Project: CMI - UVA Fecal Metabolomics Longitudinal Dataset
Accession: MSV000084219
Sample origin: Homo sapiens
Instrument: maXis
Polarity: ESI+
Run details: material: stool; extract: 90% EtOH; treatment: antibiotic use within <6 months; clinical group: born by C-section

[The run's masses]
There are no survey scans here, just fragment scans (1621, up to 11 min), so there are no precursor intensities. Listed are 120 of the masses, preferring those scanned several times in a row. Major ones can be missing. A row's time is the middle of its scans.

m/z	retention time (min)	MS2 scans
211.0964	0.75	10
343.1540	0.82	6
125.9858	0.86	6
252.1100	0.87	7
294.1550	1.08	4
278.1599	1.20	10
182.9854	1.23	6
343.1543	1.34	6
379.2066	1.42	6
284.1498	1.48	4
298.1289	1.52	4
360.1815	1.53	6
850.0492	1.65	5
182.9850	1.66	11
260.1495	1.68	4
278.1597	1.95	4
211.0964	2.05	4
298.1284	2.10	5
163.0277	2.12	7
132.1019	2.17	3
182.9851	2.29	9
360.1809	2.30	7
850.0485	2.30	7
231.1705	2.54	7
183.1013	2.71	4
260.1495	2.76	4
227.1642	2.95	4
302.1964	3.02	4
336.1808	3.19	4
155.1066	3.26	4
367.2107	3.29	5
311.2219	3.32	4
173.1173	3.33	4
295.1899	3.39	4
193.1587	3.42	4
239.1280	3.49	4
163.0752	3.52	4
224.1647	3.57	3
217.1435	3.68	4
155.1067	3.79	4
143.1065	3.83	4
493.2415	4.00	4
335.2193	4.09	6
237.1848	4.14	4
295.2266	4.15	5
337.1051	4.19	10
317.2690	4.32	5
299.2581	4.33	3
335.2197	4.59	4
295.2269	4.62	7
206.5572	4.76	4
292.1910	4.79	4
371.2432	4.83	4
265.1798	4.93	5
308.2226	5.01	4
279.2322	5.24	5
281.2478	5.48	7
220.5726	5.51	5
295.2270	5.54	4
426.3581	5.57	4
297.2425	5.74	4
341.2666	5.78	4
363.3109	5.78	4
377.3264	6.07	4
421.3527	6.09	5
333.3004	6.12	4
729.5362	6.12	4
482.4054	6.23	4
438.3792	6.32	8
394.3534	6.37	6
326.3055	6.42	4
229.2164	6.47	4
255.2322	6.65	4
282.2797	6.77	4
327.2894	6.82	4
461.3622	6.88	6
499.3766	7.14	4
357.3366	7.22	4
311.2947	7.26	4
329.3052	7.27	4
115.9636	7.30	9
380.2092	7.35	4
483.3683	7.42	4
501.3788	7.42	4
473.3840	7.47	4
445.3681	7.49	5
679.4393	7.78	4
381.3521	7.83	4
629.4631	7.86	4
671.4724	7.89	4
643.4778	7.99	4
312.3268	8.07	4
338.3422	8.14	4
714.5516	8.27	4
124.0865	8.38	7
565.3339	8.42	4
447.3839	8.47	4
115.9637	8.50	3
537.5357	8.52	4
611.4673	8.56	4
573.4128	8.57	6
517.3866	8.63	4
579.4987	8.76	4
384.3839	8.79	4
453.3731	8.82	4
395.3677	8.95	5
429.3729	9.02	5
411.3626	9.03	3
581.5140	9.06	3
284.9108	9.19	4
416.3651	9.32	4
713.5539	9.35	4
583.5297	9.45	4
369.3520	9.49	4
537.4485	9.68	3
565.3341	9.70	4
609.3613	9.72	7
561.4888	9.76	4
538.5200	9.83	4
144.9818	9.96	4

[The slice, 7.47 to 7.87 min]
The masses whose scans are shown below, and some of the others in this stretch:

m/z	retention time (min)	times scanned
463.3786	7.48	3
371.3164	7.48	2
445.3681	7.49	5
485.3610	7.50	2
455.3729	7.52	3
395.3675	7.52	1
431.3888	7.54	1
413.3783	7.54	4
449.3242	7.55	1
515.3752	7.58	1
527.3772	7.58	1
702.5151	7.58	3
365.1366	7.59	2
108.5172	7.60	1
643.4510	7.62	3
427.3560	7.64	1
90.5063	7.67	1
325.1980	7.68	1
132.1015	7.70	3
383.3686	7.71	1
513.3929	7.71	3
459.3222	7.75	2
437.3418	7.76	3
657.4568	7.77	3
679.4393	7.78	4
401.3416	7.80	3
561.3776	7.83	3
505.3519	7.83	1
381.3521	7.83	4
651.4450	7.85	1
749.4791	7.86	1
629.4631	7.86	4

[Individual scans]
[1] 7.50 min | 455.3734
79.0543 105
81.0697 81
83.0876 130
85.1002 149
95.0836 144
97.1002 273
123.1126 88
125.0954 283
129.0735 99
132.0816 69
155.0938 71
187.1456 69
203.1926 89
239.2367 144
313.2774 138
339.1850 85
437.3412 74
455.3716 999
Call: Assigned product ions: 125.0954 C8H13O+, 97.1002 C7H13+, 85.1002 C6H13+. Best ion formula, uncertain: C27H51O5+.

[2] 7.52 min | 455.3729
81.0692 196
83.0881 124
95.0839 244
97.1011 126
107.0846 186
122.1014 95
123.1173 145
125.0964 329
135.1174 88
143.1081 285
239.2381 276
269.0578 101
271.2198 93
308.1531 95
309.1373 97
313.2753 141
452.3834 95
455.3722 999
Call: Best ion formula, uncertain: C27H51O5+. Another ion of the same compound would help confirm this.

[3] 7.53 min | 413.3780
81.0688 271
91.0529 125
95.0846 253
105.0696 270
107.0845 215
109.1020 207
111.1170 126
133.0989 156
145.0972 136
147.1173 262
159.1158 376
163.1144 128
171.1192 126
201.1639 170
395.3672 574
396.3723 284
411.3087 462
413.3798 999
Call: Precursor loses H2O to 395.3672. By mass alone: 145.0972 C6H13N2O2+, 111.1170 C8H15+, 105.0696 C8H9+.

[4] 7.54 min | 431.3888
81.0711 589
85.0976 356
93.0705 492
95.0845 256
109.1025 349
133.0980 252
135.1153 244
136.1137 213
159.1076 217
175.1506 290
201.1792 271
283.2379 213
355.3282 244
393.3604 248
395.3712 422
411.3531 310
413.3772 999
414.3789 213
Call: Precursor loses H2O to 413.3772. Assigned ions: 413.3772 C29H49O+, 95.0845 C7H11+, 93.0705 C7H9+. The ion is C29H51O2+. Much of the strong signal is not assigned to this ion.

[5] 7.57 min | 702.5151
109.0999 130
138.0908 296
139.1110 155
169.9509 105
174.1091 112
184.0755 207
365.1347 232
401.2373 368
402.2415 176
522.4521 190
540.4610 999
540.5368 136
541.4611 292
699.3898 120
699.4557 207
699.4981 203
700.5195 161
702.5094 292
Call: Precursor loses C6H10O5 to 540.4610. A weak lead: HexCer 32:2;O4, C38H71NO10, [M+H]+. Estimated probability 0.53.

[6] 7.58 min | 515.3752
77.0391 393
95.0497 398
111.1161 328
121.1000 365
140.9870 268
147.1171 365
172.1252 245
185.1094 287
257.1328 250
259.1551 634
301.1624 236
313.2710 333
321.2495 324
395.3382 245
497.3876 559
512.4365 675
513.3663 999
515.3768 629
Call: By mass alone: 147.1171 C11H15+, 111.1161 C8H15+.

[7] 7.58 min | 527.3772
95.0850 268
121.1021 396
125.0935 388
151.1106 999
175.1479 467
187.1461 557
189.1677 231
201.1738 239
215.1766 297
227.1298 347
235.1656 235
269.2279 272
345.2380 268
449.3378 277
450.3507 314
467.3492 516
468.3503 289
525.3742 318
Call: By mass alone: 95.0850 C7H11+.

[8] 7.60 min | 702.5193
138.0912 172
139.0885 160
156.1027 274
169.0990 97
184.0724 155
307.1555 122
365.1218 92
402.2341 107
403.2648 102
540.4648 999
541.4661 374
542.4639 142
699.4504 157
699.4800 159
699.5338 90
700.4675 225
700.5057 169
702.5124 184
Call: Precursor loses C6H10O5 to 540.4648. By mass alone: 138.0912 C8H12NO+.

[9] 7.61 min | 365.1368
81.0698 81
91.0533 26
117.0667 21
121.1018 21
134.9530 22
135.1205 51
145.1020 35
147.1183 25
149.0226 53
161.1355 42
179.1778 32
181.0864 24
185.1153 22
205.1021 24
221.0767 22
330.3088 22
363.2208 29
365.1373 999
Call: Best ion formula, uncertain: C20H22NaO5+. A better scan would help confirm this.

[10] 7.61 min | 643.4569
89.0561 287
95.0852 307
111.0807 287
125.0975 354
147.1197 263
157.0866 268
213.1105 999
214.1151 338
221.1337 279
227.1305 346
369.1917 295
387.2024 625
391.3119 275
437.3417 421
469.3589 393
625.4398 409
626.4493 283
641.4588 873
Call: By mass alone: 111.0807 C7H11O+, 95.0852 C7H11+.

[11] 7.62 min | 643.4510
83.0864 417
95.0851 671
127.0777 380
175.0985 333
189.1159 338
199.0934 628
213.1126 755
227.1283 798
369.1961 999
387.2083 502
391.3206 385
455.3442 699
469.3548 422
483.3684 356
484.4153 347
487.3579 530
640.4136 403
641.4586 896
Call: By mass alone: 95.0851 C7H11+.

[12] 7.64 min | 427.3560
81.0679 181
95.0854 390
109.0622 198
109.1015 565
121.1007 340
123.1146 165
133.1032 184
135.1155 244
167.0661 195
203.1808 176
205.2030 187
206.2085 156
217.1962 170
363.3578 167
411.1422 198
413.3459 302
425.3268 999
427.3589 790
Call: By mass alone: 121.1007 C9H13+, 109.1015 C8H13+, 95.0854 C7H11+.

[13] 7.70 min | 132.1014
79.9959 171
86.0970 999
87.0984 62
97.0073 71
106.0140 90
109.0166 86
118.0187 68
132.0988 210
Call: Tentatively Leucine, CC(C)CC(N)C(=O)O or a related isomer (C6H13NO2, [M+H]+). Estimated probability 0.51. Likely class: Carboxylic acids and derivatives.

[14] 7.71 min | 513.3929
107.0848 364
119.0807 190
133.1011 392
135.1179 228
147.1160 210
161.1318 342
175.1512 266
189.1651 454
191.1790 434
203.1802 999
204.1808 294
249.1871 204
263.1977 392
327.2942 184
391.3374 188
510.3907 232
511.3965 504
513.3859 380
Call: Best ion formula, uncertain: C33H53O4+. A better scan would help confirm this.

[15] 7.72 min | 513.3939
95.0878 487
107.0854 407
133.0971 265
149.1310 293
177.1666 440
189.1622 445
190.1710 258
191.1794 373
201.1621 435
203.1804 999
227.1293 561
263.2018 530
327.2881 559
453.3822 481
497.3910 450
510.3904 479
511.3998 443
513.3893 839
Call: By mass alone: 133.0971 C5H13N2O2+, 107.0854 C8H11+.

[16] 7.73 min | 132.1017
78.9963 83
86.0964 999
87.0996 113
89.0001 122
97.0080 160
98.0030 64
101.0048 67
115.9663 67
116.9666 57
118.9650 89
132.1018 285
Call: Precursor loses CH2O2 to 86.0964. Tentatively Leucine, CC(C)CC(N)C(=O)O or a related isomer (C6H13NO2, [M+H]+). Estimated probability 0.51. Likely class: Carboxylic acids and derivatives.

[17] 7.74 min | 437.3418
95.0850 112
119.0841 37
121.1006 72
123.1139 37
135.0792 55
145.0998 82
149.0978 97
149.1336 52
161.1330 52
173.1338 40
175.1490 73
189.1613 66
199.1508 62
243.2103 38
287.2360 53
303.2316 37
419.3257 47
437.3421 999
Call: Assigned product ions: 287.2360 C20H31O+, 135.0792 C9H11O+, 121.1006 C9H13+, 95.0850 C7H11+. The ion is C30H45O2+.

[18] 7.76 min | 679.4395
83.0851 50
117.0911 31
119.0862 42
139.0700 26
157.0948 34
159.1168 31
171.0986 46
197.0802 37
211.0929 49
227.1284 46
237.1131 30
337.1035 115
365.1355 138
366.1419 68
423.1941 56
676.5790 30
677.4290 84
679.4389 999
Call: Best ion formula, uncertain: C36H64NaO10+.

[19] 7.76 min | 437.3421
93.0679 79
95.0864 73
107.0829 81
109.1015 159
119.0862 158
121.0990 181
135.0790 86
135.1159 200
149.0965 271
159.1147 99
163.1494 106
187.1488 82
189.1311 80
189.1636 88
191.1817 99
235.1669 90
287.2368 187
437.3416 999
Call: The ion is C30H45O2+.

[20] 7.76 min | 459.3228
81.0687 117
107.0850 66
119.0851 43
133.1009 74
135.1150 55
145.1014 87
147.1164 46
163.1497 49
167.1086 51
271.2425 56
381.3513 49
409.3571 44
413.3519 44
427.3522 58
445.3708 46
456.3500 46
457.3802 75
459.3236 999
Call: Best ion formula, uncertain: C27H43N2O4+. A better scan would help confirm this.

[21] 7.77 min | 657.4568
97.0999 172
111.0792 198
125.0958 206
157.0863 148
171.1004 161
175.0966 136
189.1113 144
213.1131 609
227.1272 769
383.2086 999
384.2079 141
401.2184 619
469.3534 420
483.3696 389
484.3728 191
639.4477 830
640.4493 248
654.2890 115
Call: By mass alone: 125.0958 C8H13O+.

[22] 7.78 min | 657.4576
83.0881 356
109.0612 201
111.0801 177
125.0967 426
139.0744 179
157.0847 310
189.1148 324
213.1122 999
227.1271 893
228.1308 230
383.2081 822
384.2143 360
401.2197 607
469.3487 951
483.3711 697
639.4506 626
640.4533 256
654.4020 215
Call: The ion is C36H65O10+. A better scan would help confirm this.

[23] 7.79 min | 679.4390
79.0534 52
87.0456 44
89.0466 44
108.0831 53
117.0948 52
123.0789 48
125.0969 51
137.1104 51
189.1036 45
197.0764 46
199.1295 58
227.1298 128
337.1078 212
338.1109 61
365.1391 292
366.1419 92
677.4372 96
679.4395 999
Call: The ion is C36H64NaO10+. Another ion of the same compound would help confirm this.

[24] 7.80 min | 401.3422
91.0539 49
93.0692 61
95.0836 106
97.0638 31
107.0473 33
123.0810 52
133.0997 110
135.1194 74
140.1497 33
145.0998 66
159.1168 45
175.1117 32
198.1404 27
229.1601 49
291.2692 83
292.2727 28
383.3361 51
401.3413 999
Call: Assigned ions: 123.0810 C8H11O+, 93.0692 C7H9+. Best ion formula, uncertain: C27H45O2+.

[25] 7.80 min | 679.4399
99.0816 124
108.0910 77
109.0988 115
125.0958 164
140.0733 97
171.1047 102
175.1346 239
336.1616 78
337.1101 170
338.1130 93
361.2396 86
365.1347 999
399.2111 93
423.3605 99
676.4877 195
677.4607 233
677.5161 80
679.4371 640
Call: Best ion formula, uncertain: C36H64NaO10+.

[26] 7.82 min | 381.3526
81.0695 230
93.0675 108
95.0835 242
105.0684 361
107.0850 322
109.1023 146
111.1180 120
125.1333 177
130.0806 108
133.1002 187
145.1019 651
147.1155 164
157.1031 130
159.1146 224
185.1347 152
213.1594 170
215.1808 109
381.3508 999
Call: Best ion formula, uncertain: C28H45+. A better scan would help confirm this.

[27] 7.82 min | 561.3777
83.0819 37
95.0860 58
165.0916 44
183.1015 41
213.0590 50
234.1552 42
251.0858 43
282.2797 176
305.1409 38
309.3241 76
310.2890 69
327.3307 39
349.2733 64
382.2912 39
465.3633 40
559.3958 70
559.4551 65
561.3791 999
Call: Unassigned.

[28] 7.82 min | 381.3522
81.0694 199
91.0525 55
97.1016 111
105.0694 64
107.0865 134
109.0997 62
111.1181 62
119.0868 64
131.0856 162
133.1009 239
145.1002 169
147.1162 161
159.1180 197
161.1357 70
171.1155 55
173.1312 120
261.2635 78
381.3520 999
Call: Best ion formula, uncertain: C28H45+.

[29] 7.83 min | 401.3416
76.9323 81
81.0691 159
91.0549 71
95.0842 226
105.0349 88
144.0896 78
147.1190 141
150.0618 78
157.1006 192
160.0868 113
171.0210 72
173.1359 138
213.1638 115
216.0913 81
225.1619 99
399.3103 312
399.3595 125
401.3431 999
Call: Best ion formula, uncertain: C27H45O2+.

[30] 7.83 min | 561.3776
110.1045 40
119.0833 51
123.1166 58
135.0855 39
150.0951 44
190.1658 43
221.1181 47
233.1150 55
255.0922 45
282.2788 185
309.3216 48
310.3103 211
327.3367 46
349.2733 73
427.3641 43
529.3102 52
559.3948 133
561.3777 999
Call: By mass alone: 123.1166 C9H15+.

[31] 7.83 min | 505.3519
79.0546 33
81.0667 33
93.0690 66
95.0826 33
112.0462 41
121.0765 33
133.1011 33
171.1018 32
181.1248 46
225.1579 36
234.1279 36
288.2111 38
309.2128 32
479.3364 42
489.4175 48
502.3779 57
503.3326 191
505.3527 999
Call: By mass alone: 171.1018 C9H15O3+, 133.1011 C10H13+, 79.0546 C6H7+.

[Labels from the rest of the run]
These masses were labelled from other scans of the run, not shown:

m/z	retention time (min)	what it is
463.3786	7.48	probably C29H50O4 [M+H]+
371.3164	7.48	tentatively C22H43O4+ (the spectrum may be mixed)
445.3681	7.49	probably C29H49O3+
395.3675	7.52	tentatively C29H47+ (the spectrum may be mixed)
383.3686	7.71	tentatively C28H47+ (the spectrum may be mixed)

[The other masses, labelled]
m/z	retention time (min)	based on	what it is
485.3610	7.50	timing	probably [M+Na]+ of the molecule that gives 463.3786 (C29H50O4)
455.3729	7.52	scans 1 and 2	tentatively C27H51O5+
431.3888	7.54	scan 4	probably C29H51O2+ (the spectrum may be mixed)
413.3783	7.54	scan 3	unlabelled
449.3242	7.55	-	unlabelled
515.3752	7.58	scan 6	unlabelled
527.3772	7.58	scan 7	unlabelled
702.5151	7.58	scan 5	tentatively HexCer 32:2;O4, C38H71NO10 [M+H]+
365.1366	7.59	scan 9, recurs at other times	tentatively C20H22NaO5+ (perhaps background, or a peak's tail)
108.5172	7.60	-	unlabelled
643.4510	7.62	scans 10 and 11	unlabelled
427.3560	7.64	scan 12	unlabelled
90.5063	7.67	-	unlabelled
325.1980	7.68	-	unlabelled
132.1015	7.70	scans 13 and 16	tentatively Leucine or an isomer, C6H13NO2 [M+H]+
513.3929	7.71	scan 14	tentatively C33H53O4+
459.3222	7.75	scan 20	tentatively C27H43N2O4+
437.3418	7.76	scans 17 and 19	probably C30H45O2+
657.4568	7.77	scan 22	probably C36H65O10+
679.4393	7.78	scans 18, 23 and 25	tentatively C36H64NaO10+
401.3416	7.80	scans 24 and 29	tentatively C27H45O2+
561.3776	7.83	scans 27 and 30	unlabelled
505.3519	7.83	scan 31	unlabelled
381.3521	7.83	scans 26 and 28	tentatively C28H45+
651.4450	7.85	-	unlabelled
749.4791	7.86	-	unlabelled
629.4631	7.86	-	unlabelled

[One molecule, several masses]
- At 7.48 min, 2 masses probably come from one molecule, C29H50O4: 463.3786 [M+H]+ and 485.3610 [M+Na]+.